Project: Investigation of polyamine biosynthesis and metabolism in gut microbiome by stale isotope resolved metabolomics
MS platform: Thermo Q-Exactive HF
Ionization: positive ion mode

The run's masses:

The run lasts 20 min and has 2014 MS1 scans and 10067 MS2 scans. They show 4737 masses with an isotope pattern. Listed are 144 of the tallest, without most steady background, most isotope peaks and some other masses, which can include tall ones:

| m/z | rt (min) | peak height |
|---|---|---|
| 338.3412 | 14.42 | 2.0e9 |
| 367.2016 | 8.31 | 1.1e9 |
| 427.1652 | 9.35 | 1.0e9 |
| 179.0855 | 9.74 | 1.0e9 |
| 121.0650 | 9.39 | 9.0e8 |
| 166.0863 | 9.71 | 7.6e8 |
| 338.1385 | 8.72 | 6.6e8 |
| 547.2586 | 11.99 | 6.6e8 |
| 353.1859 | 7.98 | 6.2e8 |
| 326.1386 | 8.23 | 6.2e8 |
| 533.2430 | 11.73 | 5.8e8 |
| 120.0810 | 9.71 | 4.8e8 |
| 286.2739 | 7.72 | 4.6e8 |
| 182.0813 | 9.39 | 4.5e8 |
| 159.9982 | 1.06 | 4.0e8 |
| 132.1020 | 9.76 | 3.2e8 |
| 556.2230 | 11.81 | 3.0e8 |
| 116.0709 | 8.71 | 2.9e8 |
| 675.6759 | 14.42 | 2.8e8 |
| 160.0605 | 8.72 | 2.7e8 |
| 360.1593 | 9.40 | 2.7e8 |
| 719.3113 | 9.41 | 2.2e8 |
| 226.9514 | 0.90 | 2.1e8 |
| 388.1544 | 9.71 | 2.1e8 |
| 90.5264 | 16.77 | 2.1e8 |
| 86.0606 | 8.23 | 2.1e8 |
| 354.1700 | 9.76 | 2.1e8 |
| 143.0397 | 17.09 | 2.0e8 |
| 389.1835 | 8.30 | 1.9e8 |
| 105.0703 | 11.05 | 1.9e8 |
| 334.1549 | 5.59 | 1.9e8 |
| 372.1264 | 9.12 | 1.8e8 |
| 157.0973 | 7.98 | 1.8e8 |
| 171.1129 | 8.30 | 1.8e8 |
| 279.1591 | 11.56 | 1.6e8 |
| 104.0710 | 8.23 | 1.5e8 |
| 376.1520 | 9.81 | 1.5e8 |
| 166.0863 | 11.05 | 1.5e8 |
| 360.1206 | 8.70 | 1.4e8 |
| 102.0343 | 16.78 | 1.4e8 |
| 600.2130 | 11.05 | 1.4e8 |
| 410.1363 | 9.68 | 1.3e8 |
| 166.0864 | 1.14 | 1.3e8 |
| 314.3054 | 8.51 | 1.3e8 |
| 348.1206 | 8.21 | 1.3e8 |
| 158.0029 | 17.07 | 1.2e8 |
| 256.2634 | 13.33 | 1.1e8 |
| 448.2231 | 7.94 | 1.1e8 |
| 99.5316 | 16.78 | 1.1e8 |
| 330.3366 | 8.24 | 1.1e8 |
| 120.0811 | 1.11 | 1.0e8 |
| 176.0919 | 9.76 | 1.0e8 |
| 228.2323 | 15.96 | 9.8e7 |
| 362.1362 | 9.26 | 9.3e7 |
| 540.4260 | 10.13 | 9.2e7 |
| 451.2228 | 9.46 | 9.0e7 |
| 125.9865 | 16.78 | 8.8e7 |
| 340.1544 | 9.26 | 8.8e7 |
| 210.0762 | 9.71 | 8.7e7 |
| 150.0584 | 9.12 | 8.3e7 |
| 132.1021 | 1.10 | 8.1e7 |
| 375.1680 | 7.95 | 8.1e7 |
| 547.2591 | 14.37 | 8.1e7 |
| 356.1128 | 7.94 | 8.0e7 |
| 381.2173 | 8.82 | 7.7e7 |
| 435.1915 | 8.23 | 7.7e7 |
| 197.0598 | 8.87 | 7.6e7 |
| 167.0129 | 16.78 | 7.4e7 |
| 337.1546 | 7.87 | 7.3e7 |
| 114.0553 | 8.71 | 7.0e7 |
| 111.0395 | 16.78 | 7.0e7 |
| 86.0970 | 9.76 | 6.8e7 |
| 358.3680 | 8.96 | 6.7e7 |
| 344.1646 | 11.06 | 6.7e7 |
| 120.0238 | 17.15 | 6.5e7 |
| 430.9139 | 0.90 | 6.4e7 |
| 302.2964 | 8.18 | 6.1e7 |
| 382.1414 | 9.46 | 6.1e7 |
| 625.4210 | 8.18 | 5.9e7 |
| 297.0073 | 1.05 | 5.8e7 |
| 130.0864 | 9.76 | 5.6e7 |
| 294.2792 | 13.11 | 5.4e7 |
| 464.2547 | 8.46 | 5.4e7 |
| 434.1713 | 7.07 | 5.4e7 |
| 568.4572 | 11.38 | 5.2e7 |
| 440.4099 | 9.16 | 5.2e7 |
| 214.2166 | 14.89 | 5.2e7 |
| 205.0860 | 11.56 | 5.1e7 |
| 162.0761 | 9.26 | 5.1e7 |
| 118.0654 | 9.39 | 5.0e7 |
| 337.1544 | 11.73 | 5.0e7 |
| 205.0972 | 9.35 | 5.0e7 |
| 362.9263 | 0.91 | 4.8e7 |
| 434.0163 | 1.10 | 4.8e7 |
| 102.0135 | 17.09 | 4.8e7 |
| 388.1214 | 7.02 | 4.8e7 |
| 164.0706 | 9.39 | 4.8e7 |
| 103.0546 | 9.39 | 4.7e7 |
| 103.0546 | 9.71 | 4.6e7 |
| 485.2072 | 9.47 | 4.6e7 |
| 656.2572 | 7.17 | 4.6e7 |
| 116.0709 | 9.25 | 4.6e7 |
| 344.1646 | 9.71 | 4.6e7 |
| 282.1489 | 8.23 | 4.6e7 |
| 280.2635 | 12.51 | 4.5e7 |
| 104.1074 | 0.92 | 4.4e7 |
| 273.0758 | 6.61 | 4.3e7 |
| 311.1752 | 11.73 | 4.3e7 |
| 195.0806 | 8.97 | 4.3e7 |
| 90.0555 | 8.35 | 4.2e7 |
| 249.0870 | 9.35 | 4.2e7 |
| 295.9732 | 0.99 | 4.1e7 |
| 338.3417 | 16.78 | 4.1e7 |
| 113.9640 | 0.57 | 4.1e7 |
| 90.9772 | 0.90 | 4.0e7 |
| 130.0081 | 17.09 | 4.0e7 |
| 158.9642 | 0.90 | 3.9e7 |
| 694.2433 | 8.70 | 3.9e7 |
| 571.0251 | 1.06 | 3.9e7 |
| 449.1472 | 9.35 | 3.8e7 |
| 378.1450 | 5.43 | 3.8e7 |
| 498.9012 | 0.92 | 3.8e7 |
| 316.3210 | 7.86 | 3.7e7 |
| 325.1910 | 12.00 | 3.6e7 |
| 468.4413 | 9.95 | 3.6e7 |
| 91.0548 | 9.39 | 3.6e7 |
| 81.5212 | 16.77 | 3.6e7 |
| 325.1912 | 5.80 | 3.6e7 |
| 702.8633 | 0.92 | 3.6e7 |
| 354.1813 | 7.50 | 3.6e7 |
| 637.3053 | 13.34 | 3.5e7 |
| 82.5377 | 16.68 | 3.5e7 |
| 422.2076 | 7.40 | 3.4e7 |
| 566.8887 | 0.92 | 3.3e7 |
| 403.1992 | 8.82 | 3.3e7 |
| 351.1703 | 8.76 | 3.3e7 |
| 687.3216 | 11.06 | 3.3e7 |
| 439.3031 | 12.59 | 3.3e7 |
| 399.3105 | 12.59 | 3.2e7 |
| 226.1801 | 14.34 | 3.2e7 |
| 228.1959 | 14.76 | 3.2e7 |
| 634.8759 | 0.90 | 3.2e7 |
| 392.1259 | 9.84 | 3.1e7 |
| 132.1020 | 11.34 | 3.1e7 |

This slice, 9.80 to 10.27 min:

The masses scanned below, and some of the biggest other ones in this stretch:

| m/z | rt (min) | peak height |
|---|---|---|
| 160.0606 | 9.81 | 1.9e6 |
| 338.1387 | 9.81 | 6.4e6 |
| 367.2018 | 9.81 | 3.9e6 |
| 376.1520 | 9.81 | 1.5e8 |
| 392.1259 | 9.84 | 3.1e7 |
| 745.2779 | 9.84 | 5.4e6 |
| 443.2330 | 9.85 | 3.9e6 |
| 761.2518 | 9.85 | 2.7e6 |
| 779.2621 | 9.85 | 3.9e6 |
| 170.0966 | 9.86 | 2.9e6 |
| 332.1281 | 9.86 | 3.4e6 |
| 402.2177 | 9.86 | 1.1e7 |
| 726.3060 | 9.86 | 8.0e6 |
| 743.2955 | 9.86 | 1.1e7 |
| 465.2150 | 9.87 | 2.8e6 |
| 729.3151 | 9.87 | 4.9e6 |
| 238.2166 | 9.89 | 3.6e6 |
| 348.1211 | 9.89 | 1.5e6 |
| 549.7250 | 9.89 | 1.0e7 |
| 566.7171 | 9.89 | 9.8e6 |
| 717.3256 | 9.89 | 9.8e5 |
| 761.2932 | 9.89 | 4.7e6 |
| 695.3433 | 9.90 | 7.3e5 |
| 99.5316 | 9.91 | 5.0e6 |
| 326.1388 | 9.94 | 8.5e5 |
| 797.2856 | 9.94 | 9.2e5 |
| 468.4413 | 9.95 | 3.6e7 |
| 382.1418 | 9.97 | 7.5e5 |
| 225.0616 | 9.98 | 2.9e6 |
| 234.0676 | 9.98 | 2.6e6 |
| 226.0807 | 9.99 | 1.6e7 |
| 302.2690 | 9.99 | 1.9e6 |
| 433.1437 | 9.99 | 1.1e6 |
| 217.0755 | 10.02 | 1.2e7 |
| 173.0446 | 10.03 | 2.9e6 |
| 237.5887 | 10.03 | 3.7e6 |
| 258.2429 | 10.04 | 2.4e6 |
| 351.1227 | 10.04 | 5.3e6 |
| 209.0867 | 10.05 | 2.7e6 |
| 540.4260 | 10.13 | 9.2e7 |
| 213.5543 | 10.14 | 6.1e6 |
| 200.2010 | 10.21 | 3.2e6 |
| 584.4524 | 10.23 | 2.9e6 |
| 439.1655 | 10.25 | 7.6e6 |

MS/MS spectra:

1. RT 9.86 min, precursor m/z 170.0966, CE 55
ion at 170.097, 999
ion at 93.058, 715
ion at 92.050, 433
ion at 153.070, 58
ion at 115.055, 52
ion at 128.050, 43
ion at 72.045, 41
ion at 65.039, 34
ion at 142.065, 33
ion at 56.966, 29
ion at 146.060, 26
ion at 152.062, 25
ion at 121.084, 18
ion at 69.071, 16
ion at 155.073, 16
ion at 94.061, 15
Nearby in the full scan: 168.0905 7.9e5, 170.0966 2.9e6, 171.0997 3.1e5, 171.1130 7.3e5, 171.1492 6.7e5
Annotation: Peaks explained: 153.070 C12H9+, 142.065 C10H8N+, 128.050 C9H6N+, 115.055 C9H7+, 92.050 C6H6N+, 65.039 C5H5+. The ion is C12H12N+. Class: Benzene and substituted derivatives.

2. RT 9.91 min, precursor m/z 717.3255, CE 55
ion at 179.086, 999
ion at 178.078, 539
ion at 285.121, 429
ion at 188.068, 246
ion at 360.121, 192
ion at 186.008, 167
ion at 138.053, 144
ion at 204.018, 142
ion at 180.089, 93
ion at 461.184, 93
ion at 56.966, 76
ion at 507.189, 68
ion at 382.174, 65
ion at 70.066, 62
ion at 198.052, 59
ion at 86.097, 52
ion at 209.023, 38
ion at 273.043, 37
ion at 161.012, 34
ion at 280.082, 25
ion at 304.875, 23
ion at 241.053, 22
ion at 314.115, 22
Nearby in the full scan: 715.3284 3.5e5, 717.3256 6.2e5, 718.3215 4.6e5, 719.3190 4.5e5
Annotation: Low-mass fragments fit 86.097 C5H12N+, 70.066 C4H8N+.

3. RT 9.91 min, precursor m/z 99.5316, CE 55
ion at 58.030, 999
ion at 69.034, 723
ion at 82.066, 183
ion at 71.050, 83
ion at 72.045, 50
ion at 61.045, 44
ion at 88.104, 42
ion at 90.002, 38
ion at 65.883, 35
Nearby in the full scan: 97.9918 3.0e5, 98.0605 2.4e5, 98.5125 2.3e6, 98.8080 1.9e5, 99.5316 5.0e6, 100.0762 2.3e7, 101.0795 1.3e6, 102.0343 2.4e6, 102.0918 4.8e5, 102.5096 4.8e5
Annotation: Unassigned. The spectrum may be mixed.

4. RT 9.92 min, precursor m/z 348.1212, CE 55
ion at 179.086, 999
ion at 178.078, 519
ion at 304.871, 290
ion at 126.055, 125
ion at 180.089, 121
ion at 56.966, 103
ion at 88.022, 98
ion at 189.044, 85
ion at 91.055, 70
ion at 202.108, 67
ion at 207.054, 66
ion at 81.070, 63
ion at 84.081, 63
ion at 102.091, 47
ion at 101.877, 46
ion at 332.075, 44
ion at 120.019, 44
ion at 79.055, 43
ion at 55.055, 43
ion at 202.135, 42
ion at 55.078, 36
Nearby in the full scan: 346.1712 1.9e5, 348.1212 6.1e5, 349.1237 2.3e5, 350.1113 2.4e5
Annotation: Assigned product ions: 179.086 C14H11+, 126.055 C6H8NO2+, 91.055 C7H7+. Likely formula C19H19NO4 ([M+Na]+, ion C19H19NNaO4+). Class: Fluorenes.
Possible structures for C19H19NO4 [M+Na]+ (probability): Fmoc-N-Me-Ala-OH, CC(C(=O)O)N(C)C(=O)OCC1c2ccccc2-c2ccccc21, p=0.19; Fmoc-Abu-OH, CCC(NC(=O)OCC1c2ccccc2-c2ccccc21)C(=O)O, p=0.10; 3-(9H-fluoren-9-ylmethoxycarbonylamino)butanoic acid, CC(CC(=O)O)NC(=O)OCC1c2ccccc2-c2ccccc21, p=0.08; Fmoc-GABA-OH, O=C(O)CCCNC(=O)OCC1c2ccccc2-c2ccccc21, p=0.08; COC(=O)C(C)NC(=O)OCC1c2ccccc2-c2ccccc21, p=0.06; something else, p=0.49

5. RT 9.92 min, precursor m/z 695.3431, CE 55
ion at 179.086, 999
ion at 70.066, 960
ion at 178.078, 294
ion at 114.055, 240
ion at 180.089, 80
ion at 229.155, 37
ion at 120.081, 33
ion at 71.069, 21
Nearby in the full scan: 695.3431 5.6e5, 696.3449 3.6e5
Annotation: Low-mass fragments fit 114.055 C5H8NO2+, 70.066 C4H8N+.

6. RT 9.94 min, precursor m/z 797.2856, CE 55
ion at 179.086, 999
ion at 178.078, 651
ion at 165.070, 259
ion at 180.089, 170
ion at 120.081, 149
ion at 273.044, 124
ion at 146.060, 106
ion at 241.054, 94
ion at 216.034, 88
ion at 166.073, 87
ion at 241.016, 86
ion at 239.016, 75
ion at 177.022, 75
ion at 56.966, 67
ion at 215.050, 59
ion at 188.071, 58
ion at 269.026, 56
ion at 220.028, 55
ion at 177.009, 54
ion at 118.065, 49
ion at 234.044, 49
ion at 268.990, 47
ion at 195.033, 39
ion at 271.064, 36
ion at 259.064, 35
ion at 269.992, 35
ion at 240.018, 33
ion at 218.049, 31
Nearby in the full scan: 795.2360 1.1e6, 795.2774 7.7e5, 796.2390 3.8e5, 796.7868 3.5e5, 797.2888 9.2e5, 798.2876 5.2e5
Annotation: Low-mass fragments fit 146.060 C9H8NO+, 120.081 C8H10N+.

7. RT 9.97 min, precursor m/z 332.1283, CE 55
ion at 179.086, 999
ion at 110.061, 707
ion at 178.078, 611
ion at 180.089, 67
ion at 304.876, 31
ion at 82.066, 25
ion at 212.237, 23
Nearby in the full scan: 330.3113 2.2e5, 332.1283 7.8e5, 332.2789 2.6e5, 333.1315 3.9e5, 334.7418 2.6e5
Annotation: Best ion formula, uncertain: C21H18NO3+.

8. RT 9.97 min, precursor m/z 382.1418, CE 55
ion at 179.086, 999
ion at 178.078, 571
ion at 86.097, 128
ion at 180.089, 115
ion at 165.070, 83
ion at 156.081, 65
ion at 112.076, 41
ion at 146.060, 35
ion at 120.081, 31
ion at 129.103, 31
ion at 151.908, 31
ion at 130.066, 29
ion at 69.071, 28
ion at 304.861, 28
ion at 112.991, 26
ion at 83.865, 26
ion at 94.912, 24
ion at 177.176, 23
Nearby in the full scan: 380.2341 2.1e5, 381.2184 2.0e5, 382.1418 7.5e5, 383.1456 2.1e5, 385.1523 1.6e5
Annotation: Likely formula C23H21NO3 ([M+Na]+, ion C23H21NNaO3+). Class: Fluorenes. Another ion of the same compound would help confirm this.

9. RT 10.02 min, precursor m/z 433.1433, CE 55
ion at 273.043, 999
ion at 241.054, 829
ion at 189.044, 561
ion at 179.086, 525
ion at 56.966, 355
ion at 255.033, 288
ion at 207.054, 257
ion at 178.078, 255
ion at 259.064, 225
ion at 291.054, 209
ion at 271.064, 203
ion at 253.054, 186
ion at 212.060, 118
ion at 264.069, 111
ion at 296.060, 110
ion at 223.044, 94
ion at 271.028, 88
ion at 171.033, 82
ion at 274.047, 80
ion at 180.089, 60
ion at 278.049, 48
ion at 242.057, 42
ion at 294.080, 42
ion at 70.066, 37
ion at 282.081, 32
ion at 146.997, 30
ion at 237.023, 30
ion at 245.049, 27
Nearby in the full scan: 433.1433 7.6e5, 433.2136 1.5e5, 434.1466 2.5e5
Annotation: Tentative formulas, best first: C21H25N2O6S+, score 0.49.

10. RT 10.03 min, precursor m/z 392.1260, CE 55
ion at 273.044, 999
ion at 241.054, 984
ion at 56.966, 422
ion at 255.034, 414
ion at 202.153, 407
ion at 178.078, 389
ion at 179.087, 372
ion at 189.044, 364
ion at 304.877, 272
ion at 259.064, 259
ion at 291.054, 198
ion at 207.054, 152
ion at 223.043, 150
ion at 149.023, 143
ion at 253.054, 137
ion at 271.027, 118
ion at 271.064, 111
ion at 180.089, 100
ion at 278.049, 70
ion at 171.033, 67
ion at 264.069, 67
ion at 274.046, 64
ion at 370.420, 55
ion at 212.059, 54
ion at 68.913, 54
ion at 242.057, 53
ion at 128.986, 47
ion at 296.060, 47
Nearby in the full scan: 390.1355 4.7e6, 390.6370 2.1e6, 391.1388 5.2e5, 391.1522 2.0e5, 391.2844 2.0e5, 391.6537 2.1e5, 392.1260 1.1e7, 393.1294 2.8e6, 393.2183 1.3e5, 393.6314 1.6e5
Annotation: Peaks explained: 179.087 C14H11+, 149.023 C8H5O3+. Best ion formula, uncertain: C21H23KNO4+. Much of the strong signal is not assigned to this ion.

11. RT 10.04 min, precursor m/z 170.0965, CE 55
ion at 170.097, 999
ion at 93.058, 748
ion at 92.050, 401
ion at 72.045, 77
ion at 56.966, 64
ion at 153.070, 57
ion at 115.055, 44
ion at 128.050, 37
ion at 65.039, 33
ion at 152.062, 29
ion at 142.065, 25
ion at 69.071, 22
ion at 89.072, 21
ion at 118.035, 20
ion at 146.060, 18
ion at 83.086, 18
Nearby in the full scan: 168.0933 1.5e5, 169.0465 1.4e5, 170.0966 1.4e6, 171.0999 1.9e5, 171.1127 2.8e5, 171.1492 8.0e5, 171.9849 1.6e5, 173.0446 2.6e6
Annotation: Peaks explained: 153.070 C12H9+, 92.050 C6H6N+. The ion is C12H12N+. Class: Benzene and substituted derivatives.

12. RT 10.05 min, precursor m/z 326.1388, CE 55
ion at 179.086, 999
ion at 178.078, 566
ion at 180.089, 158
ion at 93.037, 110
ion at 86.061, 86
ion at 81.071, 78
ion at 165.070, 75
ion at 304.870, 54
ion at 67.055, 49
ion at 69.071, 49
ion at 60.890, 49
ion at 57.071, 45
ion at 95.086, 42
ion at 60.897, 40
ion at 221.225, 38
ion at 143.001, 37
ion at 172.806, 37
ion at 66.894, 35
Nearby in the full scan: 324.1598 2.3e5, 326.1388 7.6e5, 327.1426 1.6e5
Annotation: Assigned product ions: 179.086 C14H11+, 165.070 C13H9+, 86.061 C4H8NO+, 81.071 C6H9+. Best ion formula, uncertain: C19H20NO4+.

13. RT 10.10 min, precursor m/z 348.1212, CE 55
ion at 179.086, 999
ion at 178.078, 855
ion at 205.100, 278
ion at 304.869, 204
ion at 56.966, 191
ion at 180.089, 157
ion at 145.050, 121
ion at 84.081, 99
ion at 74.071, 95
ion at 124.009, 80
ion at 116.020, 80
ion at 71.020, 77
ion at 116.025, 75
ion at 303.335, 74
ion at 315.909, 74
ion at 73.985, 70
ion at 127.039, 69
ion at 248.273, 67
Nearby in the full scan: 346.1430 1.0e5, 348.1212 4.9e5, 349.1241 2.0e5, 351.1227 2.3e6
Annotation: Likely formula C19H19NO4 ([M+Na]+, ion C19H19NNaO4+). Class: Fluorenes. Another ion of the same compound would help confirm this.

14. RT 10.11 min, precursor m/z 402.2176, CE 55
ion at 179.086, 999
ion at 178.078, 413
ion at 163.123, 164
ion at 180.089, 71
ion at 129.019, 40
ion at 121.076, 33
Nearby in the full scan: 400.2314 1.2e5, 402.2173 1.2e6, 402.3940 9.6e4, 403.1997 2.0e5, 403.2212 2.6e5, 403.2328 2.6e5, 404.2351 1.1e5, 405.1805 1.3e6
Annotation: Fragments: 179.086 C14H11+, 163.123 C10H15N2+. Best ion formula, uncertain: C25H28N3O2+.

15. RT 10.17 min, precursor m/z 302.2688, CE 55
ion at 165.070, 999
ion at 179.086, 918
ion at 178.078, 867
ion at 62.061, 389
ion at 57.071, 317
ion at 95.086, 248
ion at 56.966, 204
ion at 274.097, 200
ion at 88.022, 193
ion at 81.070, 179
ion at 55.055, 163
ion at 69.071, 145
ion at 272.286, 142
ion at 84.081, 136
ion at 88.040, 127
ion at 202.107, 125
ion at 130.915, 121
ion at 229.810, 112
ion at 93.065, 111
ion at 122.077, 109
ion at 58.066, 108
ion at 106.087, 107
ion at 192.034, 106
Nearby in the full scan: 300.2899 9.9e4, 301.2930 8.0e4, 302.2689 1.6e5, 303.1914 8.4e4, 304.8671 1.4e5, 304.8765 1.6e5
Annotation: Best ion formula, uncertain: C17H36NO3+.

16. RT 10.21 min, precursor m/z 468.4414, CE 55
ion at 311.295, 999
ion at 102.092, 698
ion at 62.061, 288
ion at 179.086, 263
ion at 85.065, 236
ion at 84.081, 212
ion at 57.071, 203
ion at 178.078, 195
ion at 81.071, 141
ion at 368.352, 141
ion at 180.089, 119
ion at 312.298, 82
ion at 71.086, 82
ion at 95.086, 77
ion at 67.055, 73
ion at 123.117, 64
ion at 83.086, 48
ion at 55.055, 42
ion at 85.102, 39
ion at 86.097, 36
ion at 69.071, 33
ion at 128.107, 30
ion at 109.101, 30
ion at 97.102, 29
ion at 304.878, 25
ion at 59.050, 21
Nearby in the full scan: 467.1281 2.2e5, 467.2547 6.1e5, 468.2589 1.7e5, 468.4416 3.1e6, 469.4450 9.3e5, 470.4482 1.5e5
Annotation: Peaks explained: 102.092 C5H12NO+, 62.061 C2H8NO+. Likely formula C29H57NO3 ([M+H]+, ion C29H58NO3+).

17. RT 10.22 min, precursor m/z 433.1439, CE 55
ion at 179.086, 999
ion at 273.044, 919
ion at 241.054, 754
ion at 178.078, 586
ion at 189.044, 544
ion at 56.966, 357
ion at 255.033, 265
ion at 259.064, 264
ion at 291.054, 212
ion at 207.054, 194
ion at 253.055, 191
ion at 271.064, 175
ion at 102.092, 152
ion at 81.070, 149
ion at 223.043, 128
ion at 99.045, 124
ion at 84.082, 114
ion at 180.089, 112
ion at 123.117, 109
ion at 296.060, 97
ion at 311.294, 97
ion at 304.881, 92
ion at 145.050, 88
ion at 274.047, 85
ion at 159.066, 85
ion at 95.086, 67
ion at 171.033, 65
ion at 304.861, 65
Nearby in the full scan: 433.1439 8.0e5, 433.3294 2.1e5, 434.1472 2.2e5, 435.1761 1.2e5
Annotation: Low-mass fragments fit 123.117 C9H15+, 102.092 C5H12NO+, 99.045 C5H7O2+, 84.082 C5H10N+, 81.070 C6H9+.

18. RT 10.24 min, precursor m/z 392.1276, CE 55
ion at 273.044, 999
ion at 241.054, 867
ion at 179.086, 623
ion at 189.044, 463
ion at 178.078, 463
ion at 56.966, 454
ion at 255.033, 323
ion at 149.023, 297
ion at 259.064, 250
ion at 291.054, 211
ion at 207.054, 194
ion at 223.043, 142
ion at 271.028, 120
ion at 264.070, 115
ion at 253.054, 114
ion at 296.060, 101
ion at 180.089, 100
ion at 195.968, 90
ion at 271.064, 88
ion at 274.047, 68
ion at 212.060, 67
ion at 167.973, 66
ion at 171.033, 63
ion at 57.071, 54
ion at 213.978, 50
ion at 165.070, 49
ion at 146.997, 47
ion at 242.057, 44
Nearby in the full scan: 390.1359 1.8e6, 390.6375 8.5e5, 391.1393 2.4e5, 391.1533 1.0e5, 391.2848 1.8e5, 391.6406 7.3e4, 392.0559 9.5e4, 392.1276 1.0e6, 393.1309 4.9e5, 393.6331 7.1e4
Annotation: Assigned product ions: 179.086 C14H11+, 165.070 C13H9+, 149.023 C8H5O3+, 57.071 C4H9+. Best ion formula, uncertain: C21H23KNO4+. Much of the strong signal is not assigned to this ion.

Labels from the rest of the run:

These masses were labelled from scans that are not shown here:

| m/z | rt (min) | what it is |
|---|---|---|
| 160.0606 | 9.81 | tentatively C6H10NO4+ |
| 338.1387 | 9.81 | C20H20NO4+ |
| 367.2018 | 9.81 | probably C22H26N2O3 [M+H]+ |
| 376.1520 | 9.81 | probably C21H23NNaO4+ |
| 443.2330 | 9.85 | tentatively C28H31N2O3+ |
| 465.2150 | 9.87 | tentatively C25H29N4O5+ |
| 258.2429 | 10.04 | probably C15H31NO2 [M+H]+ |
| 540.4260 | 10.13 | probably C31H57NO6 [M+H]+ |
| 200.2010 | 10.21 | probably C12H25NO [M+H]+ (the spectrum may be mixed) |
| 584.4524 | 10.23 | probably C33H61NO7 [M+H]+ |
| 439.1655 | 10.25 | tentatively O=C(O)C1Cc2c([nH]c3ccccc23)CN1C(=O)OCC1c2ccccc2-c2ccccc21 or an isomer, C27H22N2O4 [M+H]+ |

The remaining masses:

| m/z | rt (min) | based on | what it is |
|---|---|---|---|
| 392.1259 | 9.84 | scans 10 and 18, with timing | probably [M+K]+ of the molecule that gives 376.1520 (C21H23NO4) |
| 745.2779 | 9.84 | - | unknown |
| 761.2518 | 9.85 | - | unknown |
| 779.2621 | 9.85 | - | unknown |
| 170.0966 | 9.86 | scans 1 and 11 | C12H12N+ |
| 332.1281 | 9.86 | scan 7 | tentatively C21H18NO3+ |
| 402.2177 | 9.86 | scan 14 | tentatively C25H28N3O2+ |
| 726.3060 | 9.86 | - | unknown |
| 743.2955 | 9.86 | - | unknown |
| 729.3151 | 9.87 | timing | probably [2M+Na]+ of the molecule that gives 376.1520 (C21H23NO4) |
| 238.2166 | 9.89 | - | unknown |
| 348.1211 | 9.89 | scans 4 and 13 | probably C19H19NO4 [M+Na]+ |
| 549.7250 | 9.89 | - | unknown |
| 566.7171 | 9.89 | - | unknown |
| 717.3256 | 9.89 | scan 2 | unknown |
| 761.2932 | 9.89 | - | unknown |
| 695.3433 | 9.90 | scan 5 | unknown |
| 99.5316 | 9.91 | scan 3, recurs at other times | unknown (perhaps background, or a peak's tail) |
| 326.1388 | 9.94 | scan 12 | tentatively C19H20NO4+ |
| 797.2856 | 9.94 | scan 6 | unknown |
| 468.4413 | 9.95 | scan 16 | probably C29H57NO3 [M+H]+ |
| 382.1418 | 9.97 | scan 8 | probably C23H21NO3 [M+Na]+ |
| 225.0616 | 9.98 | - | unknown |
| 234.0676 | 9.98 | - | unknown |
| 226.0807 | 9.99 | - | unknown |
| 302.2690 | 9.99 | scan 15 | tentatively C17H36NO3+ |
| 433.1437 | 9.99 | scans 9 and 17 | unknown |
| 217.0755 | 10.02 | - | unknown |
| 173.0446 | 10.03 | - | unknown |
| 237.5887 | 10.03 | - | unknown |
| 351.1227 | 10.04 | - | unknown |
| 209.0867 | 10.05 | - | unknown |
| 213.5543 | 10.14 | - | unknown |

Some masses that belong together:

- At 9.81 min, 3 masses probably come from one molecule, C21H23NO4: 376.1520 [M+Na]+, 392.1259 [M+K]+ and 729.3151 [2M+Na]+.